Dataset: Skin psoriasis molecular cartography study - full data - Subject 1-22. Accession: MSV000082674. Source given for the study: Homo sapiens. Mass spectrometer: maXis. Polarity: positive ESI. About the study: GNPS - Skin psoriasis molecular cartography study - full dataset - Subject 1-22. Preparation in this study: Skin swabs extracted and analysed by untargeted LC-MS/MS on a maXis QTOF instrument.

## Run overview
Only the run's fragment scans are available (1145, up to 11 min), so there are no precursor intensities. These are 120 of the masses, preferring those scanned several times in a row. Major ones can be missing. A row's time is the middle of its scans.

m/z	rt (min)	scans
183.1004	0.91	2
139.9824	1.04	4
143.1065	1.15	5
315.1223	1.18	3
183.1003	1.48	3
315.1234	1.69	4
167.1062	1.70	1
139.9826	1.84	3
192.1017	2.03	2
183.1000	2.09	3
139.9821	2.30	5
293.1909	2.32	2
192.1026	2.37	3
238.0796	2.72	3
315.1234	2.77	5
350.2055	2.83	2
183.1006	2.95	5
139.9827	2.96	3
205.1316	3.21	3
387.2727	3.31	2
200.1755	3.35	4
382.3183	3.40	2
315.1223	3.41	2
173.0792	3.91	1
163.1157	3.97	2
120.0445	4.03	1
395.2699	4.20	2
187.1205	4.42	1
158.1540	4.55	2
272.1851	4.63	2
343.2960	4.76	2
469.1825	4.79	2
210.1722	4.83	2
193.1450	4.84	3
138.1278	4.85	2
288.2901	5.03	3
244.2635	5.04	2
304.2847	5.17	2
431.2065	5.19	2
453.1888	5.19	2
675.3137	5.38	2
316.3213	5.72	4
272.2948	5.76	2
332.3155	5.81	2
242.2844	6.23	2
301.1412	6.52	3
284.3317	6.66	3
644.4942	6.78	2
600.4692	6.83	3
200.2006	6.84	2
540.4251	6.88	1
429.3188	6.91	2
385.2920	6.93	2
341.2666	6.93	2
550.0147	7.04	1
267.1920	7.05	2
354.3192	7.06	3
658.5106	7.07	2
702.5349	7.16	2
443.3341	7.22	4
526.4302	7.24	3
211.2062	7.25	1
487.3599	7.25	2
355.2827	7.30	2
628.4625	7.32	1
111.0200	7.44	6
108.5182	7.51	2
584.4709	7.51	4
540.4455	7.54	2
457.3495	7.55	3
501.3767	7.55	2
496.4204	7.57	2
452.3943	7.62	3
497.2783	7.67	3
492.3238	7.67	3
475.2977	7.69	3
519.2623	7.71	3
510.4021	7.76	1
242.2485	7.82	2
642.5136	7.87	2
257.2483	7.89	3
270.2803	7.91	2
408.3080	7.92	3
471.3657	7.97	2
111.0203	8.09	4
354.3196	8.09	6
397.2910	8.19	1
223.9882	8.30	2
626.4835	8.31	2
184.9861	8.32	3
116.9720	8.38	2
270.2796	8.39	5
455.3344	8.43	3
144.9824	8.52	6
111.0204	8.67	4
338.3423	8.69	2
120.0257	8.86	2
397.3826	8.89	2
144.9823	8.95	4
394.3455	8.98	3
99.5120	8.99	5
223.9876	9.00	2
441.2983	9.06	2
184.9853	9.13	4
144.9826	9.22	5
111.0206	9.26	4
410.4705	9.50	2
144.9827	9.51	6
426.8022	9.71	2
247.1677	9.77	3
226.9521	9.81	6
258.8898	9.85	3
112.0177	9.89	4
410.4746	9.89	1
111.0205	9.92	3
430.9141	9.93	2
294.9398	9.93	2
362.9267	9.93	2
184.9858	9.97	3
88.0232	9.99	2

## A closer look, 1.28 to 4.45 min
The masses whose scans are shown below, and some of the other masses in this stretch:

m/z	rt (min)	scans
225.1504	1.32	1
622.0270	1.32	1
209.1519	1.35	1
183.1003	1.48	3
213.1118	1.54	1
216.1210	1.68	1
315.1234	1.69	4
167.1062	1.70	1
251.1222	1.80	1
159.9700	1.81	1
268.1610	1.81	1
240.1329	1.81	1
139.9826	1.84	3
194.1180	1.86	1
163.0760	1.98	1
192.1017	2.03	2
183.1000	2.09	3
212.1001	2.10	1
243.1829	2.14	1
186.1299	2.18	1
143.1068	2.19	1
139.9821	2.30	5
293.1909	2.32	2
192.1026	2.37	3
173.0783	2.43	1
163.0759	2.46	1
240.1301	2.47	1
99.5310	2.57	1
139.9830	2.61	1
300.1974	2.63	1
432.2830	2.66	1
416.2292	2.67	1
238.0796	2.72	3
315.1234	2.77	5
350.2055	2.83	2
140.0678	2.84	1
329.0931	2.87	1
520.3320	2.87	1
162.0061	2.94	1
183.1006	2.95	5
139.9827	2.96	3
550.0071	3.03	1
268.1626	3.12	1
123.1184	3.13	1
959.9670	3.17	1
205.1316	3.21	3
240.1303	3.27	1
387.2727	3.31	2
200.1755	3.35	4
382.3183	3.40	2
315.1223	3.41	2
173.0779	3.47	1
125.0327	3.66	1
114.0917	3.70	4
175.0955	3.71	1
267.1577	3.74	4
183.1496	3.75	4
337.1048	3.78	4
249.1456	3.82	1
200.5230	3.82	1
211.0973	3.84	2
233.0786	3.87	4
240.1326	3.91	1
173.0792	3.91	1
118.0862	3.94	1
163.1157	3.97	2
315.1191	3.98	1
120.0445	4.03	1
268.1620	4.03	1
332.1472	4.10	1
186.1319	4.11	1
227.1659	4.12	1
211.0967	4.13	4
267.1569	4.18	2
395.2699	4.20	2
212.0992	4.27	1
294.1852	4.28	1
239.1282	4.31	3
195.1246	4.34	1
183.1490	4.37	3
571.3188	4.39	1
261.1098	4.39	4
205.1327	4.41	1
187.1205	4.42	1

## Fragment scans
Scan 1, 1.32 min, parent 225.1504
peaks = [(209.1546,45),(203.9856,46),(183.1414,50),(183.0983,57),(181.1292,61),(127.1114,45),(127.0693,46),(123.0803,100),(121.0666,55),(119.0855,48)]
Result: By mass alone: 119.0855 C9H11+. No confident formula. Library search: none.

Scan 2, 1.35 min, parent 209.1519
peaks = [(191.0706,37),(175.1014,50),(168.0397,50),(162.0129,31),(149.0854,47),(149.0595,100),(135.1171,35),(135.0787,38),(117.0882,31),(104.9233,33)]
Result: Tentative composition C13H21O2+. This spectrum alone may not be enough to confirm it. Much of the strong signal is not assigned to this ion.

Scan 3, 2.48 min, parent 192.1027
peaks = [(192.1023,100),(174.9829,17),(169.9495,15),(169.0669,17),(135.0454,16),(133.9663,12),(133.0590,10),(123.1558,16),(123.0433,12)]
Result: Tentative composition C11H14NO2+. This scan alone may not settle the call.

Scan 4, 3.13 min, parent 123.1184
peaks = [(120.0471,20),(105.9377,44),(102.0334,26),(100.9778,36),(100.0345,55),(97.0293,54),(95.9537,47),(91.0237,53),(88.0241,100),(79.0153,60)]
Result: No confident formula. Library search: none.

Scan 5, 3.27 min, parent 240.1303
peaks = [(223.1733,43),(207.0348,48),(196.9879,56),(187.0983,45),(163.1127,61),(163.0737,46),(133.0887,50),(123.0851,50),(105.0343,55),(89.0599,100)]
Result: By mass alone: 163.1127 C11H15O+, 89.0599 C4H9O2+. Often a marker: 89.0599 (polyethylene glycol unit); isomers are possible. No confident formula. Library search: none.

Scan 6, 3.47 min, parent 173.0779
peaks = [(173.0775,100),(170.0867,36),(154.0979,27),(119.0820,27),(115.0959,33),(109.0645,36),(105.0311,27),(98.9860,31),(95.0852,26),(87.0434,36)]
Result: The ion at 87.0434 would be the monomer if this is a proton-bound dimer. No confident formula. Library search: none.

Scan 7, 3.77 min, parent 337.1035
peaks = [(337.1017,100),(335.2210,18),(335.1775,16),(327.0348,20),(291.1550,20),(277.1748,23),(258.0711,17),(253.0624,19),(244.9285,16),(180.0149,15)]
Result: Tentative composition C18H18NaO5+. This ion alone may not settle the call. Much of the strong signal is not assigned to this ion.

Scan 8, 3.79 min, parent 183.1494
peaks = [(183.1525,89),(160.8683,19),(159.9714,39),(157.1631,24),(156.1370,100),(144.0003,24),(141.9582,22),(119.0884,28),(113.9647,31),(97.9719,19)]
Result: No confident formula. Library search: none.

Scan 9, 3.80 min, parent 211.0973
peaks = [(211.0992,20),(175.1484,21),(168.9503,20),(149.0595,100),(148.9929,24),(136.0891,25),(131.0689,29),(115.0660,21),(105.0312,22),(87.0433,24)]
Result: Tentative composition C11H15O4+.
Structure candidates for C11H14O4 [M+H]+, most likely first:
2-(2-Hydroxyethoxy)ethyl benzoate, O=C(OCCOCCO)c1ccccc1 (0.46)
not listed (0.54)
Peak formulas, by exact mass:
87.0433 C4H7O2+
131.0689 C6H11O3+
136.0891 C9H12O+•
149.0595 C9H9O2+

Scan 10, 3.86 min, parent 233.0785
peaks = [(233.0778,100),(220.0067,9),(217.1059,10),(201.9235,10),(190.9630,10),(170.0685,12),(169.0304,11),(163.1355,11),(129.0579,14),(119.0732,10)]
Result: Tentative composition C11H14NaO4+. This ion alone may not settle the call.

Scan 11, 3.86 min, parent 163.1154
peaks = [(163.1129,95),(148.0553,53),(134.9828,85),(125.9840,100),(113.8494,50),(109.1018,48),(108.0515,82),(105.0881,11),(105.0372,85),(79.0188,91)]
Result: No confident formula. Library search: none.

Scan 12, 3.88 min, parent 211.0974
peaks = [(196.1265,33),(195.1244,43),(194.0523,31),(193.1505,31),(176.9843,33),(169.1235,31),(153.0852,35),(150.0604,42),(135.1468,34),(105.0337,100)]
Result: Tentative composition C11H15O4+. This scan alone may not settle the call. Much of the strong signal is not assigned to this ion.

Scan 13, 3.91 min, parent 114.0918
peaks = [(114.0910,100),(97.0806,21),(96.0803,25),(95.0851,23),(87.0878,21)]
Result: Likely formula C6H11NO ([M+H]+, ion C6H12NO+).

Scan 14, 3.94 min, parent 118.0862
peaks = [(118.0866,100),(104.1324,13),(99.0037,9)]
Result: Tentative composition C5H12NO2+. This scan alone may not settle the call.

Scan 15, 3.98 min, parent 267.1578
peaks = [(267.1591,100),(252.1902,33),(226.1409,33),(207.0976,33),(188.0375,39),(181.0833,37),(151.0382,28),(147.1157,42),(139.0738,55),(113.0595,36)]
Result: Tentative composition C15H23O4+. This scan alone may not settle the call. Much of the strong signal is not assigned to this ion.

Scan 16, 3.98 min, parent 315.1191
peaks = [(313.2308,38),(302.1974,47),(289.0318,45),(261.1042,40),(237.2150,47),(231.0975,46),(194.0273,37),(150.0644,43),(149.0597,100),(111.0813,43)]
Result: By mass alone: 111.0813 C7H11O+. No confident formula. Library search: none.

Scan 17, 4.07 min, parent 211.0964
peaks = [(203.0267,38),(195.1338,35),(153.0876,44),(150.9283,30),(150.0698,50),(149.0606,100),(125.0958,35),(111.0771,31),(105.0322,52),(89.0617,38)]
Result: Tentative composition C11H15O4+.

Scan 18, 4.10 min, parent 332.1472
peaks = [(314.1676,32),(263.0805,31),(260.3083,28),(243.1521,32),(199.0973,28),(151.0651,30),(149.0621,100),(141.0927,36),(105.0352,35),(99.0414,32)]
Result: Tentative composition C18H22NO5+. This scan alone may not settle the call. Much of the strong signal is not assigned to this ion.

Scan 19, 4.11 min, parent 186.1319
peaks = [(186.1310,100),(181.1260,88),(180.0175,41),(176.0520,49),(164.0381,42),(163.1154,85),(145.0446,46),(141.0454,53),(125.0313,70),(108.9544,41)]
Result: No confident formula. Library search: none.

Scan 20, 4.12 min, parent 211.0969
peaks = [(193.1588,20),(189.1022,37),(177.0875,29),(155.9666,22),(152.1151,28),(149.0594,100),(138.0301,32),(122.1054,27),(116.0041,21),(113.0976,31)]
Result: Tentative composition C11H15O4+.

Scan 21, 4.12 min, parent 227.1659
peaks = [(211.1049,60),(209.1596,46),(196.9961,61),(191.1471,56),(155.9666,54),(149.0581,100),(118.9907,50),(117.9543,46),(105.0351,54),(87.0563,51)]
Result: Tentative composition C13H23O3+. This scan alone may not settle the call. Much of the strong signal is not assigned to this ion.

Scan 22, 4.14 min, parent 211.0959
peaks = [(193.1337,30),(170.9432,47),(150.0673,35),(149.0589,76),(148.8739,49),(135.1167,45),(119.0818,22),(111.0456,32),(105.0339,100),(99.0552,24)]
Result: Tentative composition C11H15O4+.
Structure candidates for C11H14O4 [M+H]+, most likely first:
2-(2-Hydroxyethoxy)ethyl benzoate, O=C(OCCOCCO)c1ccccc1 (0.38)
2-(methoxymethoxy)ethyl benzoate, COCOCCOC(=O)c1ccccc1 (0.03)
not listed (0.59)
Peak formulas, by exact mass:
105.0339 C7H5O+
149.0589 C9H9O2+
150.0673 C9H10O2+•

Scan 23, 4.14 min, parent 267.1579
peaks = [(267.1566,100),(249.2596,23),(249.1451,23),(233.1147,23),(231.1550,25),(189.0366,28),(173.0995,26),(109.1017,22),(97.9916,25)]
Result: Tentative composition C15H23O4+. This scan alone may not settle the call.

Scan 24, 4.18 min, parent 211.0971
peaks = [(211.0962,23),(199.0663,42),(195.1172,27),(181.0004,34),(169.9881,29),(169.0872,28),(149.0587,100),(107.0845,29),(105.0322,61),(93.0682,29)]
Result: [M+H]+ of C11H14O4; best candidate, uncertain: 2-(2-Hydroxyethoxy)ethyl benzoate, O=C(OCCOCCO)c1ccccc1.

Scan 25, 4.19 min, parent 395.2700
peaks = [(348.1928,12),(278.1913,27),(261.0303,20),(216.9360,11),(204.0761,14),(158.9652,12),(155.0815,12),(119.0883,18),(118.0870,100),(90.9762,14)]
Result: By mass alone: 118.0870 C5H12NO2+. Candidate ion formulas, none certain: C25H35N2O2+ 0.10. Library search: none.

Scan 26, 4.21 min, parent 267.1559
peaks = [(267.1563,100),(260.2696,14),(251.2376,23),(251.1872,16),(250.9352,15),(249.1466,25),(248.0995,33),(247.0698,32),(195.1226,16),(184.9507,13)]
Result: Tentative composition C13H24NaO4+. This scan alone may not settle the call. Much of the strong signal is not assigned to this ion.

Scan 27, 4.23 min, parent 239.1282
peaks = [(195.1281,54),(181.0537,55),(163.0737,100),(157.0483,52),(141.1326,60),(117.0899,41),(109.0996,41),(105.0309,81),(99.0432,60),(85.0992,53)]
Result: Tentative composition C13H19O4+. Much of the strong signal is not assigned to this ion.

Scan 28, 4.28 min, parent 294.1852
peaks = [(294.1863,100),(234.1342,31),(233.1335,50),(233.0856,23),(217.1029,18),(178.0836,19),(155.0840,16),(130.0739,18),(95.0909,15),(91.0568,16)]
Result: Tentative composition C20H24NO+.

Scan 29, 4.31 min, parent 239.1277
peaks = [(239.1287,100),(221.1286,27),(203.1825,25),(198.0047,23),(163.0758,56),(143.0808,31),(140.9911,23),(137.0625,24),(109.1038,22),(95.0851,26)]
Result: The ion is C13H19O4+. This scan alone may not settle the call. Much of the strong signal is not assigned to this ion.

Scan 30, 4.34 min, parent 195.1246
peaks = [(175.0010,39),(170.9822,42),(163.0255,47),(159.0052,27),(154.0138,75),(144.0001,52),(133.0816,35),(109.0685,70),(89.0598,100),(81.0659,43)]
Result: By mass alone: 89.0598 C4H9O2+. Often a marker: 89.0598 (polyethylene glycol unit); isomers are possible. No confident formula. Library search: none.

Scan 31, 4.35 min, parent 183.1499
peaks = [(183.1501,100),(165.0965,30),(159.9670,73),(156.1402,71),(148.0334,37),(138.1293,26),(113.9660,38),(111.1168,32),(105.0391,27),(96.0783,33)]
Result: The ion is C10H19N2O+. This scan alone may not settle the call. Much of the strong signal is not assigned to this ion.

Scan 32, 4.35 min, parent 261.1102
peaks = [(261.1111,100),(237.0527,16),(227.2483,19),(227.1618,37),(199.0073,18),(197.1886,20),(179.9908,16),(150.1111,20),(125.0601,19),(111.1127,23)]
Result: Tentative composition C13H18NaO4+. This scan alone may not settle the call. Much of the strong signal is not assigned to this ion.

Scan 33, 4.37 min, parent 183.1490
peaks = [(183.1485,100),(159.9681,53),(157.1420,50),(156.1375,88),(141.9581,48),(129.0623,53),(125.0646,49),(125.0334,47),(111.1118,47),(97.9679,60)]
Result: The ion is C10H19N2O+. This scan alone may not settle the call. Much of the strong signal is not assigned to this ion.

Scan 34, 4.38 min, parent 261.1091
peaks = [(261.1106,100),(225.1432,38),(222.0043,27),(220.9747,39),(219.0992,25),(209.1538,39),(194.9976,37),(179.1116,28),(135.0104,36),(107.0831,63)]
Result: Tentative composition C13H18NaO4+. This scan alone may not settle the call. Much of the strong signal is not assigned to this ion.

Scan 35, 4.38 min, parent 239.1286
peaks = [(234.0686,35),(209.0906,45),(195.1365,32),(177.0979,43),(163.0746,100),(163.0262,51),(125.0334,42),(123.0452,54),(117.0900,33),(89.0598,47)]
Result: Likely formula C13H18O4 ([M+H]+, ion C13H19O4+). This scan alone may not settle the call.
Structure candidates for C13H18O4 [M+H]+, most likely first:
1-(2-hydroxypropoxy)propan-2-yl benzoate, CC(O)COCC(C)OC(=O)c1ccccc1 (0.31)
1-(1-hydroxypropan-2-yloxy)propan-2-yl benzoate, CC(CO)OCC(C)OC(=O)c1ccccc1 (0.06)
not listed (0.63)
Peak formulas, by exact mass:
89.0598 C4H9O2+
117.0900 C6H13O2+
123.0452 C7H7O2+
163.0746 C10H11O2+
195.1365 C12H19O2+

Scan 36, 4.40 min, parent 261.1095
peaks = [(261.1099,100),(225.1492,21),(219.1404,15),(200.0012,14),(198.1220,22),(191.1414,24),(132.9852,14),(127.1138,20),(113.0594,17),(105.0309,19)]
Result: The ion is C13H18NaO4+. This ion alone may not settle the call.

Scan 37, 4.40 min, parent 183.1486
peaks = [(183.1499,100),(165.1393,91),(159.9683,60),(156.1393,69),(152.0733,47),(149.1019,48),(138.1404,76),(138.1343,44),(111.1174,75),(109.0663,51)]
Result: Tentative composition C10H19N2O+.

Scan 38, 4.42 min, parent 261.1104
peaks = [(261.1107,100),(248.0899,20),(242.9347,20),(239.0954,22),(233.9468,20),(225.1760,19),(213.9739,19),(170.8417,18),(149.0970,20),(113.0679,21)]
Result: Tentative composition C13H18NaO4+. This ion alone may not settle the call. Much of the strong signal is not assigned to this ion.

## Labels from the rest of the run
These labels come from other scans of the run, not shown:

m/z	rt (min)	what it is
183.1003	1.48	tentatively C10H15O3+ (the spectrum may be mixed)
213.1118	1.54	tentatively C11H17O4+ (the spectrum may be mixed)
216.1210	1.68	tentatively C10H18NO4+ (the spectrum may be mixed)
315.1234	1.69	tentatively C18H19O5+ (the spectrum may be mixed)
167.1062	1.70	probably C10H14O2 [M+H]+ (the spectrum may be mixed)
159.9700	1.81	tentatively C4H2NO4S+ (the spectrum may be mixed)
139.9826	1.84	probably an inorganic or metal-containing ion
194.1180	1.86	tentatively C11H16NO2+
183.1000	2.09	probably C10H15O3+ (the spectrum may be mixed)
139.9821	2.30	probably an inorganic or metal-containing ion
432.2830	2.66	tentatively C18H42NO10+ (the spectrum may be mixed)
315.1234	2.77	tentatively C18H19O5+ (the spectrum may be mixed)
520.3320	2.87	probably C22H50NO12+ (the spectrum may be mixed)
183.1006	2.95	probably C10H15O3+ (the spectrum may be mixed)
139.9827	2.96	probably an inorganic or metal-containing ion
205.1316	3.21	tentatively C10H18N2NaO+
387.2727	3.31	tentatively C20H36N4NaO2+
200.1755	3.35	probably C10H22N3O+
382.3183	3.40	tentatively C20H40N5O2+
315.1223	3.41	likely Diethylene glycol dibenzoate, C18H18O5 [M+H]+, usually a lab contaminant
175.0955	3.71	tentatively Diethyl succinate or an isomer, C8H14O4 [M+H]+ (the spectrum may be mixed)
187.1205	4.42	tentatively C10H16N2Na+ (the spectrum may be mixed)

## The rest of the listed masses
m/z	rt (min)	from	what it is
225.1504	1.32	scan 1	no label
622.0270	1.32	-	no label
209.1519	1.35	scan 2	tentatively C13H21O2+ (the spectrum may be mixed)
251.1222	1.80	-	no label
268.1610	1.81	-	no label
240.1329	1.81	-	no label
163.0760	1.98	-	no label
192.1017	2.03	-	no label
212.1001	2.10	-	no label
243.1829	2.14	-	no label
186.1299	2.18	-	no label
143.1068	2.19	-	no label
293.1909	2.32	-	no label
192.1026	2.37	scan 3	tentatively C11H14NO2+
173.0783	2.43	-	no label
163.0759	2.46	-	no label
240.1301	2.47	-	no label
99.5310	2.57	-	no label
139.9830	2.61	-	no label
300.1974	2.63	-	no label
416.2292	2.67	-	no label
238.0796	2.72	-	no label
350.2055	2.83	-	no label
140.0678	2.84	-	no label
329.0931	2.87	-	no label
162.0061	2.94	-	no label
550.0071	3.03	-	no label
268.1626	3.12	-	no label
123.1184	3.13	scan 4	no label
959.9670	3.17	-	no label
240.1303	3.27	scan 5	no label
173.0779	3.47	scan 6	no label
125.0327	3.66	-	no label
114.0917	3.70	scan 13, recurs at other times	probably C6H11NO [M+H]+ (perhaps background, or a peak's tail)
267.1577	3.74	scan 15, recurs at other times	tentatively C15H23O4+ (the spectrum may be mixed) (perhaps background, or a peak's tail)
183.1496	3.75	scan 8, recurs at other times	no label (perhaps background, or a peak's tail)
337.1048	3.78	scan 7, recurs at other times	tentatively C18H18NaO5+ (the spectrum may be mixed) (perhaps background, or a peak's tail)
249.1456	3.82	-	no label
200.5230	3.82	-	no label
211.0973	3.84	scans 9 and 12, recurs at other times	tentatively C11H15O4+ (perhaps background, or a peak's tail)
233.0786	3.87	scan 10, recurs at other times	tentatively C11H14NaO4+ (perhaps background, or a peak's tail)
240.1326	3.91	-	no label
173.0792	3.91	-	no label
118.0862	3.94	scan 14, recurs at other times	tentatively C5H12NO2+ (perhaps background, or a peak's tail)
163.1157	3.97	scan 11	no label
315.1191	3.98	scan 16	no label
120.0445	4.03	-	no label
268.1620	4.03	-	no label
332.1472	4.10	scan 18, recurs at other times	tentatively C18H22NO5+ (the spectrum may be mixed) (perhaps background, or a peak's tail)
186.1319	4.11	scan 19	no label
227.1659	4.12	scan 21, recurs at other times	tentatively C13H23O3+ (the spectrum may be mixed) (perhaps background, or a peak's tail)
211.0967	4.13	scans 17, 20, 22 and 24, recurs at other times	tentatively 2-(2-Hydroxyethoxy)ethyl benzoate, C11H14O4 [M+H]+, usually a lab contaminant (perhaps background, or a peak's tail)
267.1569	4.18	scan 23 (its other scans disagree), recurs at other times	tentatively C15H23O4+ (perhaps background, or a peak's tail)
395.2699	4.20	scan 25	no label
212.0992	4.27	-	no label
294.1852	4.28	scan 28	tentatively C20H24NO+
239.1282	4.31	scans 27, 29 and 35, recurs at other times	probably C13H18O4 [M+H]+ (perhaps background, or a peak's tail)
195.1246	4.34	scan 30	no label
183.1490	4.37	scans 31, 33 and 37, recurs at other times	probably C10H19N2O+ (the spectrum may be mixed) (perhaps background, or a peak's tail)
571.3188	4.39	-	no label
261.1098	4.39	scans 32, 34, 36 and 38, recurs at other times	tentatively C13H18NaO4+ (the spectrum may be mixed) (perhaps background, or a peak's tail)
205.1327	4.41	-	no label